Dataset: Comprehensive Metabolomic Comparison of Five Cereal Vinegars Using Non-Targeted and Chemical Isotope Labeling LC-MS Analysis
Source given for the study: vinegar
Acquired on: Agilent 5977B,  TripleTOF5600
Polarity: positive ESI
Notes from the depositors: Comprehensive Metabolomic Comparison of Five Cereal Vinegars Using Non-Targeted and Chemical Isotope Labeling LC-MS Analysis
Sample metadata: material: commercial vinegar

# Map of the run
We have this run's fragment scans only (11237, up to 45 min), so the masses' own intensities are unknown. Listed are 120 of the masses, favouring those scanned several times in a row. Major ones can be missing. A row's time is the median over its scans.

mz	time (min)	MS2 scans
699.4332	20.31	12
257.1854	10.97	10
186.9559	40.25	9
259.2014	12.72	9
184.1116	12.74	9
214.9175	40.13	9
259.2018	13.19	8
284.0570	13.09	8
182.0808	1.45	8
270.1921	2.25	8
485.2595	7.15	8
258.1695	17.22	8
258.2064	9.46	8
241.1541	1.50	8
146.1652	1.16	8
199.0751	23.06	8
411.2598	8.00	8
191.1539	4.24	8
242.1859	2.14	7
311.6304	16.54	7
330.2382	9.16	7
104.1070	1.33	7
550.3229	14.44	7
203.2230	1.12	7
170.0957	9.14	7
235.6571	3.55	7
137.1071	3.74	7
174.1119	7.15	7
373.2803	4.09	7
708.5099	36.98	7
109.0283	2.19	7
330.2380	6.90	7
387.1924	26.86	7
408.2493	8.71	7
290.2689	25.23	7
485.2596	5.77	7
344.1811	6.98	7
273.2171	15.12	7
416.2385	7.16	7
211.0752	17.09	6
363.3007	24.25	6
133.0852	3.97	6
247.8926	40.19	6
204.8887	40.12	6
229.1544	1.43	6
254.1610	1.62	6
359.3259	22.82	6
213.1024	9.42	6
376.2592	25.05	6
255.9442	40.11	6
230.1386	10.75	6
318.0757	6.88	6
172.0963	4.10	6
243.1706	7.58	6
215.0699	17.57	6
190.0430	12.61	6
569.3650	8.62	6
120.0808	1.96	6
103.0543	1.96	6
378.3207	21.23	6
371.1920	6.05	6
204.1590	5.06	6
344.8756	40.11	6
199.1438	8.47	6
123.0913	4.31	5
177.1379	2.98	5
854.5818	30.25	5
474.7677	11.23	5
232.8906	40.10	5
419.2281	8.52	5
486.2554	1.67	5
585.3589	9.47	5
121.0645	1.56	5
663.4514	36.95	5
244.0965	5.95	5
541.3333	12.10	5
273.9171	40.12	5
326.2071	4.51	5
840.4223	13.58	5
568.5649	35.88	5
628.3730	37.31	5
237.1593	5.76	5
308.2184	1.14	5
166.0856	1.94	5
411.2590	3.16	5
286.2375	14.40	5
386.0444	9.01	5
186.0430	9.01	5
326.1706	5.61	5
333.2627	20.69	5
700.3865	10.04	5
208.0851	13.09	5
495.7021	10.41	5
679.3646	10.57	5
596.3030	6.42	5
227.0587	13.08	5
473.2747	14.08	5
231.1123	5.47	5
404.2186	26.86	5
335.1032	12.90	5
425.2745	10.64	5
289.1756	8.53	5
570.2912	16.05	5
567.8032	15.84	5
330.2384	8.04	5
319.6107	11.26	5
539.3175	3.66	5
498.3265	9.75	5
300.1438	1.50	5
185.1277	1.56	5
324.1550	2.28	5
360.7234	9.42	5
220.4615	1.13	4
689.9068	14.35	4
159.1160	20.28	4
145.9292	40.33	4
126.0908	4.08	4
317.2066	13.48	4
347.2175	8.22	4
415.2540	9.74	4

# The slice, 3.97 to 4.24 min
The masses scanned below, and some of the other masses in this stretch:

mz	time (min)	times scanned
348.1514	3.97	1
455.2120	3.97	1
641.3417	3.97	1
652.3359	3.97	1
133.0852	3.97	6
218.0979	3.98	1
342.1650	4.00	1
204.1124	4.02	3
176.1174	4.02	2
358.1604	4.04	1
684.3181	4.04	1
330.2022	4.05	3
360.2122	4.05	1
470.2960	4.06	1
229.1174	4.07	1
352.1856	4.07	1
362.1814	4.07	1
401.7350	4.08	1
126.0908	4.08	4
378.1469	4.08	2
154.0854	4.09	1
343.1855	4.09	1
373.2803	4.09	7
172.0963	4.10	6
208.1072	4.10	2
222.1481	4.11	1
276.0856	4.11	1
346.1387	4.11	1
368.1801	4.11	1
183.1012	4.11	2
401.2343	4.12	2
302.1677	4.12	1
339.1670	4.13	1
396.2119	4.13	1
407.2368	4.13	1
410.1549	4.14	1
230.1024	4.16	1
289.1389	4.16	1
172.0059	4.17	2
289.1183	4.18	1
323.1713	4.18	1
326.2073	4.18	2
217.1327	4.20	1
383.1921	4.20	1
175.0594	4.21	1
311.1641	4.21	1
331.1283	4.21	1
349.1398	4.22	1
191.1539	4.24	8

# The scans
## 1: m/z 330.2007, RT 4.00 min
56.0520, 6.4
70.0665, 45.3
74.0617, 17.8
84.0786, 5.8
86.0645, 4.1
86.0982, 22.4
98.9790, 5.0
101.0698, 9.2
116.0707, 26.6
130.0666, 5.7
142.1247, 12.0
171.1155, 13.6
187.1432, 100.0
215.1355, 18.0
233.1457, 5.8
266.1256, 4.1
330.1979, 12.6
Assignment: Tentative composition C15H28N3O5+. This spectrum alone may not be enough to confirm it.

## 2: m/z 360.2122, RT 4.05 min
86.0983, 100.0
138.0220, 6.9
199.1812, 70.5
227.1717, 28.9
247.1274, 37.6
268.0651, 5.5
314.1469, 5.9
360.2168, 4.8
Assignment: Tentative composition C16H30N3O6+. This spectrum alone may not be enough to confirm it.

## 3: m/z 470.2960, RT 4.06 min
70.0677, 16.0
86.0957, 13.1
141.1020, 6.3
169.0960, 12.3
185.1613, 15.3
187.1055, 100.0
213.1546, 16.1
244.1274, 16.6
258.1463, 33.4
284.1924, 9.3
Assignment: C22H40N5O6+; most likely C22H39N5O6 as [M+H]+. No structure assigned. (p = 0.92).
Peaks:
86.0957: C5H12N+
141.1020: C7H13N2O+
169.0960: C6H11N5O+•
258.1463: C11H20N3O4+
284.1924: C9H26N5O5+

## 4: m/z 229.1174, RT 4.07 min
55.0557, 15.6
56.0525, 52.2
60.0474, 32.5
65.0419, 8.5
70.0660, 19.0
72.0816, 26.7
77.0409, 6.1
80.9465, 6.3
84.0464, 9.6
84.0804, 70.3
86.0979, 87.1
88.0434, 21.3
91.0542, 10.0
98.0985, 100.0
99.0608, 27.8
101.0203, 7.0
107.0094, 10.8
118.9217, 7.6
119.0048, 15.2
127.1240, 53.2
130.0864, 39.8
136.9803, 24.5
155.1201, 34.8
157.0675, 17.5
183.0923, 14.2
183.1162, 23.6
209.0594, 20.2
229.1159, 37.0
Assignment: Composition C10H17N2O4+; not identified further. A better scan would help confirm this. Some main peaks are unassigned, so the spectrum may be mixed.

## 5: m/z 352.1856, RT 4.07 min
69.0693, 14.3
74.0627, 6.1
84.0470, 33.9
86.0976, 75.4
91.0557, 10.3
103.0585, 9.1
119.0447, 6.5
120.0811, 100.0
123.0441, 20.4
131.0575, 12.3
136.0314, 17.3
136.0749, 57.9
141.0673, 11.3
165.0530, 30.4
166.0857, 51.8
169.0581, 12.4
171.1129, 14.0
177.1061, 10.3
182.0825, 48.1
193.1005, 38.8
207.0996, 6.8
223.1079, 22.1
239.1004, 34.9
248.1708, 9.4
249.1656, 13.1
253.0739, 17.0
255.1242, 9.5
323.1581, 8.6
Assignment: Tentative composition C17H26N3O5+. (p = 0.62).
Candidates for C17H25N3O5 [M+H]+, with the chance of each:
Leu-Gly-Tyr, CC(C)CC(N)C(=O)NCC(=O)NC(Cc1ccc(O)cc1)C(=O)O, p=17%
Ile-Gly-Tyr, CCC(C)C(N)C(=O)NCC(=O)NC(Cc1ccc(O)cc1)C(=O)O, p=13%
Gly-Leu-Tyr, CC(C)CC(NC(=O)CN)C(=O)NC(Cc1ccc(O)cc1)C(=O)O, p=9%
Gly-Ile-Tyr, CCC(C)C(NC(=O)CN)C(=O)NC(Cc1ccc(O)cc1)C(=O)O, p=3%
other, p=58%
Peaks:
69.0693: C5H9+
86.0976: C5H12N+
119.0447: C3H7N2O3+
120.0811: C8H10N+
123.0441: C7H7O2+
136.0749: C8H10NO+
165.0530: C7H7N3O2+•
166.0857: C9H12NO2+
171.1129: C8H15N2O2+
182.0825: C9H12NO3+
193.1005: C15H13+
223.1079: C11H15N2O3+
255.1242: C13H19O5+ (loss of C4H7N3)

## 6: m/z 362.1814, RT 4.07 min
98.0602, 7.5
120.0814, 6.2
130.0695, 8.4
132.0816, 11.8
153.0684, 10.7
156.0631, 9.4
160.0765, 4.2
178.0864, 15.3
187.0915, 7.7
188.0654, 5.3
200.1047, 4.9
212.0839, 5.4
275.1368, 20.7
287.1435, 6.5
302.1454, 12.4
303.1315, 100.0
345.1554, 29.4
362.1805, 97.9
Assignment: Tentative composition C17H24N5O4+. This ion alone may not settle the call. (p = 0.54).
Peaks:
98.0602: C5H8NO+
120.0814: C8H10N+
132.0816: C9H10N+
160.0765: C10H10NO+
178.0864: C10H12NO2+
275.1368: C13H17N5O2+•
303.1315: C14H17N5O3+•
345.1554: C17H21N4O4+ (loss of NH3)
362.1805: C17H24N5O4+ (precursor)

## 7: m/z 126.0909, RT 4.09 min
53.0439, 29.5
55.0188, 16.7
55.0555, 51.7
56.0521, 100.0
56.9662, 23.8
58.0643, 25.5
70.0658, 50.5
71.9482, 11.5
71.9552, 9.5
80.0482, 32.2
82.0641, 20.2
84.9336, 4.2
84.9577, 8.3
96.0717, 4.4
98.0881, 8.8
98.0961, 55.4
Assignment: Composition C7H12NO+; not identified further. May be an in-source fragment.

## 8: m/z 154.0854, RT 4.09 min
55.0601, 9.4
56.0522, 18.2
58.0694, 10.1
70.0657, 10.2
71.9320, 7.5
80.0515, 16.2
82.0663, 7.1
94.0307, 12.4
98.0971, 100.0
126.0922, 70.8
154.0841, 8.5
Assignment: Composition C8H12NO2+; not identified further. (p = 0.99).
Peaks:
70.0657: C4H8N+ (loss of C4H4O2)
82.0663: C5H8N+ (loss of C3H4O2)
98.0971: C6H12N+ (loss of C2O2)
126.0922: C7H12NO+ (loss of CO)

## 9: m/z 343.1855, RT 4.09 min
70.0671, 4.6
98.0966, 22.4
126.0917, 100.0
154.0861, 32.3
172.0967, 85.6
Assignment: Composition C16H27N2O6+; not identified further. (p = 0.98).
Peaks:
98.0966: C6H12N+
126.0917: C7H12NO+
154.0861: C8H12NO2+
172.0967: C8H14NO3+

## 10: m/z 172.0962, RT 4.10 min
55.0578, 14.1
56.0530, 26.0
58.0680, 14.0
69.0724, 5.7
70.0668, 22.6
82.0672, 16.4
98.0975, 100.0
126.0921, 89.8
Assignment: C8H14NO3+; most likely C8H13NO3 as [M+H]+. No structure assigned. (p = 0.90).
Peaks:
98.0975: C6H12N+ (loss of C2H2O3)
126.0921: C7H12NO+ (loss of CH2O2)

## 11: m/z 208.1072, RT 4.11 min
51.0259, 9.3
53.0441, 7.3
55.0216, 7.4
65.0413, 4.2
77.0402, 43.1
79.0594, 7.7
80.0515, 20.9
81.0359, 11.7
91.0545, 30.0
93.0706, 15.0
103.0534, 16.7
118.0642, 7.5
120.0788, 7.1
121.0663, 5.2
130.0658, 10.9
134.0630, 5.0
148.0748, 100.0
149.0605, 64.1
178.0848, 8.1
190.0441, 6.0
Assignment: Tentative composition C10H14N3O2+. This spectrum alone may not be enough to confirm it.

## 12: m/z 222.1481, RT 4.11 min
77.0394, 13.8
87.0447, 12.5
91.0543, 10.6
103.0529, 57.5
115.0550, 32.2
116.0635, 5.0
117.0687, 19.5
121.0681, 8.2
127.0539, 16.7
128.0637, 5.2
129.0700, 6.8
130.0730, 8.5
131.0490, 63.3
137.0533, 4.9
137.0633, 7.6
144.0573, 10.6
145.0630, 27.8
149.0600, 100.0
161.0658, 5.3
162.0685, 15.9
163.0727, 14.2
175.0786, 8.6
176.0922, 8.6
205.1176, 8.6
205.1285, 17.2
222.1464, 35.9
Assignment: Tentative composition C13H20NO2+. This spectrum alone may not be enough to confirm it. (p = 0.64).
Peaks:
77.0394: C6H5+
87.0447: C4H7O2+
91.0543: C7H7+
115.0550: C9H7+
127.0539: C10H7+
129.0700: C10H9+
144.0573: C10H8O+•
149.0600: C9H9O2+ (loss of C4H11N)
162.0685: C10H10O2+•

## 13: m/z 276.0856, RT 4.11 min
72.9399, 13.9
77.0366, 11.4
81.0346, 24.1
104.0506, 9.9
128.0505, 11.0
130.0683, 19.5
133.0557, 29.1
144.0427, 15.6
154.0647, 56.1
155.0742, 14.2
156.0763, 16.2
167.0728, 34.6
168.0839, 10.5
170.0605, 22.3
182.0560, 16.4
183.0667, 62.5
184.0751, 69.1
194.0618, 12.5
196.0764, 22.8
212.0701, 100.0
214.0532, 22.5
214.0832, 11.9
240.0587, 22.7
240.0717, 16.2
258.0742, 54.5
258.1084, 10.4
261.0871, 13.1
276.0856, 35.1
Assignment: Neutral losses: CH2O2 + H2O to 212.0701. Candidate ion formulas, none certain: C14H14NO5+ 0.95. The first would be C14H13NO5 as [M+H]+. Assuming C14H14NO5+: assigned product ions: 212.0701 C13H10NO2+, 196.0764 C13H10NO+, 184.0751 C12H10NO+, 183.0667 C9H11O4+, 170.0605 C11H8NO+, 154.0647 C11H8N+, 128.0505 C9H6N+, 104.0506 C7H6N+, 81.0346 C5H5O+.

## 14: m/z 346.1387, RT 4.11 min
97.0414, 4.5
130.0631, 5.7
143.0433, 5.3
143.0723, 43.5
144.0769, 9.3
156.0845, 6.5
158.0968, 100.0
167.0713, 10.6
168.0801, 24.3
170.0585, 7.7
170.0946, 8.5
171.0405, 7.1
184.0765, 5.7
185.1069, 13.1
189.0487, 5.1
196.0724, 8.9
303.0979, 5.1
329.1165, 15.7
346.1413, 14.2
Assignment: C17H20N3O5+; most likely C17H19N3O5 as [M+H]+. No structure assigned. (p = 0.98).
Candidates for C17H19N3O5 [M+H]+, with the chance of each:
CC1NC(C(=O)NC(CC(=O)O)C(=O)O)Cc2c1[nH]c1ccccc21 (in silico), p=14%
other, p=86%
Peaks:
143.0723: C10H9N+•
158.0968: C11H12N+
167.0713: C9H11O3+
168.0801: C12H10N+
171.0405: C6H7N2O4+
184.0765: C12H10NO+
185.1069: C12H13N2+
196.0724: C8H10N3O3+
303.0979: C15H15N2O5+ (loss of C2H5N)
346.1413: C17H20N3O5+ (precursor)

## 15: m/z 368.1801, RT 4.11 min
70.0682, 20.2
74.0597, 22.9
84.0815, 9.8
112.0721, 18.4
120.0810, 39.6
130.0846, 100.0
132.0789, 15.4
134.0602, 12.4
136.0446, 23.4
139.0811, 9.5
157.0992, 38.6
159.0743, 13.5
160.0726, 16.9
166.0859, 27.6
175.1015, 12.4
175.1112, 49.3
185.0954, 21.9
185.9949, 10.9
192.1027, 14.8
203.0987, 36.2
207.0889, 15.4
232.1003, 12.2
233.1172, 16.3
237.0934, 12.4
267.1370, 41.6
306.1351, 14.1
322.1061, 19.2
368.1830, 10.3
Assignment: C17H26N3O6+; most likely C17H25N3O6 as [M+H]+. No structure assigned. (p = 0.81).
Candidates for C17H25N3O6 [M+H]+, with the chance of each:
Thr-Thr-Phe, CC(O)C(N)C(=O)NC(C(=O)NC(Cc1ccccc1)C(=O)O)C(C)O, p=20%
CC(O)C(N)C(=O)NC(CCO)C(=O)NC(Cc1ccccc1)C(=O)O (in silico), p=4%
CC(CO)C(NC(=O)C(N)CO)C(=O)NC(Cc1ccccc1)C(=O)O (in silico), p=3%
other, p=73%
Peaks:
74.0597: C3H8NO+
84.0815: C5H10N+
120.0810: C8H10N+
134.0602: C8H8NO+
160.0726: C5H10N3O3+
166.0859: C9H12NO2+
175.1112: C12H15O+
192.1027: C11H14NO2+
207.0889: C11H13NO3+•
232.1003: C16H12N2+•
233.1172: C14H17O3+
267.1370: C16H17N3O+•
306.1351: C16H20NO5+ (loss of CH6N2O)
368.1830: C17H26N3O6+ (precursor)

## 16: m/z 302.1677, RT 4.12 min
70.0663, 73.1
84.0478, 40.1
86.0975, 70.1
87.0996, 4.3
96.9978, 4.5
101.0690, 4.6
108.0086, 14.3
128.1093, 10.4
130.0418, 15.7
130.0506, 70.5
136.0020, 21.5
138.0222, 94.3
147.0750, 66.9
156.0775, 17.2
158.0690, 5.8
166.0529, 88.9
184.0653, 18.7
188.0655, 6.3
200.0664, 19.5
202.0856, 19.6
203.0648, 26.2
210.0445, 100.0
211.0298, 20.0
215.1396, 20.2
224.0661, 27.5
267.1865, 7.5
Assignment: By mass alone: 86.0975 C5H12N+, 70.0663 C4H8N+.

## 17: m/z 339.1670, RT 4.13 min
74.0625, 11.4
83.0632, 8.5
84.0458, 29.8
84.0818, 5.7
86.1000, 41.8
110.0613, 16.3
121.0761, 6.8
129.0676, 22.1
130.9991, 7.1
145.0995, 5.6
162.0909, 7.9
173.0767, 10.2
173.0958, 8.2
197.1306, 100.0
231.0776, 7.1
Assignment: By mass alone: 121.0761 C7H9N2+, 110.0613 C6H8NO+, 84.0818 C5H10N+.

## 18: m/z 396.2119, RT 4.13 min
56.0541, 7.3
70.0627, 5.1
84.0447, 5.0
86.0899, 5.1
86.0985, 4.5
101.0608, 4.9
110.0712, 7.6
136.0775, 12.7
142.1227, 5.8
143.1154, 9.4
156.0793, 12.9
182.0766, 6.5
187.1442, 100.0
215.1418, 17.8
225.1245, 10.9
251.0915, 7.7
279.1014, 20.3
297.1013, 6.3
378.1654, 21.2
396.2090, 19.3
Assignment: C19H30N3O6+; most likely C19H29N3O6 as [M+H]+. No structure assigned. (p = 0.81).
Candidates for C19H29N3O6 [M+H]+, with the chance of each:
Thr-Leu-Tyr, CC(C)CC(NC(=O)C(N)C(C)O)C(=O)NC(Cc1ccc(O)cc1)C(=O)O, p=20%
Thr-Ile-Tyr, CCC(C)C(NC(=O)C(N)C(C)O)C(=O)NC(Cc1ccc(O)cc1)C(=O)O, p=20%
other, p=60%
Peaks:
84.0447: C4H6NO+
101.0608: C5H9O2+
110.0712: C5H8N3+
142.1227: C8H16NO+
182.0766: C4H12N3O5+
187.1442: C9H19N2O2+
215.1418: C13H17N3+•
225.1245: C11H17N2O3+
251.0915: C13H15O5+
396.2090: C19H30N3O6+ (precursor)

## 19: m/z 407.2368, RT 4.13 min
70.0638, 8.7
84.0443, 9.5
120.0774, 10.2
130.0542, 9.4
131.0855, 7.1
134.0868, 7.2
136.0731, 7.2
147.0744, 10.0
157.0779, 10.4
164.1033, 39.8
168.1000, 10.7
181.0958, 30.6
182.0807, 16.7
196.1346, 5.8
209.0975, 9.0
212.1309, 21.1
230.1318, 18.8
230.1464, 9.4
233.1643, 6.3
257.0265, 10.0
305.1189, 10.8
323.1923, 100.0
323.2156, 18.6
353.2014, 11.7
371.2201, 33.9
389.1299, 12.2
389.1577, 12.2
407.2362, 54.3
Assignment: By mass alone: 131.0855 C10H11+, 84.0443 C4H6NO+.

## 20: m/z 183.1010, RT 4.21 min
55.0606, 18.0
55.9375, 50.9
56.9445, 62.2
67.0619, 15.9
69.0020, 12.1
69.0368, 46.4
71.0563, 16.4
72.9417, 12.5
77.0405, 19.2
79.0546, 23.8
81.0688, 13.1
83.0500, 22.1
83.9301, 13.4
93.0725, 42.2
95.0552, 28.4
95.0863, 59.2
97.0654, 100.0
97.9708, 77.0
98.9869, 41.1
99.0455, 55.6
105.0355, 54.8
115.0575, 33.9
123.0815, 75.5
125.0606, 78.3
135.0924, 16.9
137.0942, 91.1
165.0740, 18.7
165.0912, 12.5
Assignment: Neutral losses: H2O to 165.0912, C2H4O2 to 123.0815. By mass alone: 125.0606 C7H9O2+, 123.0815 C8H11O+, 97.0654 C6H9O+, 95.0863 C7H11+, 83.0500 C5H7O+, 79.0546 C6H7+.

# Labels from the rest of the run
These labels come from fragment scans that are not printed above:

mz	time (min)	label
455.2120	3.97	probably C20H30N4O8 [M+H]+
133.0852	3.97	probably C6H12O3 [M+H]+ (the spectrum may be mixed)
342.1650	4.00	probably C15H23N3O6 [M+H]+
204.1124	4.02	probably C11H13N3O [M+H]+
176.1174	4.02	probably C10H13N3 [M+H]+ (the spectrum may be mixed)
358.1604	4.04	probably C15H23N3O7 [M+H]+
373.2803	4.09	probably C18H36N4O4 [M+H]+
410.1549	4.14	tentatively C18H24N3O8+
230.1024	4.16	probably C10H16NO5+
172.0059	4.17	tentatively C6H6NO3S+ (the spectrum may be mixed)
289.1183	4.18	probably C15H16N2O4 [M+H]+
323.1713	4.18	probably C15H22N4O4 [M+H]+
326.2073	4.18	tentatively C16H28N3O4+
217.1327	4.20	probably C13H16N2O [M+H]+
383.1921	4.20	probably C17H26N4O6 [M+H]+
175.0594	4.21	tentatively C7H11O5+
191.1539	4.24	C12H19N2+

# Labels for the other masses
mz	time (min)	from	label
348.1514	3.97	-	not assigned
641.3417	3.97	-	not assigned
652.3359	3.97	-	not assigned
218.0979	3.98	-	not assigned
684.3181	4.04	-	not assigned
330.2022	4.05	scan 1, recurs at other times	tentatively C15H28N3O5+ (perhaps background, or a peak's tail)
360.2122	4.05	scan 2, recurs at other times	tentatively C16H30N3O6+ (perhaps background, or a peak's tail)
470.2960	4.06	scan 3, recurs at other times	probably C22H39N5O6 [M+H]+ (perhaps background, or a peak's tail)
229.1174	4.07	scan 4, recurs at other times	probably C10H17N2O4+ (the spectrum may be mixed) (perhaps background, or a peak's tail)
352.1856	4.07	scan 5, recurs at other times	tentatively C17H26N3O5+ (perhaps background, or a peak's tail)
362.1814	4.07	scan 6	tentatively C17H24N5O4+
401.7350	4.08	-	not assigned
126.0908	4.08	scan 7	probably C7H12NO+
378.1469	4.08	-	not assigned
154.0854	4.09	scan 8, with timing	probably [M+H-H2O]+ of the molecule that gives 172.0963 (C8H13NO3)
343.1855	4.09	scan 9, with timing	probably [2M+H]+ of the molecule that gives 172.0963 (C8H13NO3)
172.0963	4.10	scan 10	probably C8H13NO3 [M+H]+
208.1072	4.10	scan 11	tentatively C10H14N3O2+
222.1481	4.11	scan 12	tentatively C13H20NO2+
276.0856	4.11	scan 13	not assigned
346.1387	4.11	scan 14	probably C17H19N3O5 [M+H]+
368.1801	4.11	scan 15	probably C17H25N3O6 [M+H]+
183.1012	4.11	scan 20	not assigned
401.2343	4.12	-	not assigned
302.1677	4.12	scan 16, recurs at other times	not assigned (perhaps background, or a peak's tail)
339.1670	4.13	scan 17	not assigned
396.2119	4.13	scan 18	probably C19H29N3O6 [M+H]+
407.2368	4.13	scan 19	not assigned
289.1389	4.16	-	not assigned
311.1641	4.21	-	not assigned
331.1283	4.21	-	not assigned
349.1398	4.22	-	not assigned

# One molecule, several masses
- At 4.10 min, 3 masses probably come from one molecule, C8H13NO3: 172.0963 [M+H]+, 154.0854 [M+H-H2O]+ and 343.1855 [2M+H]+.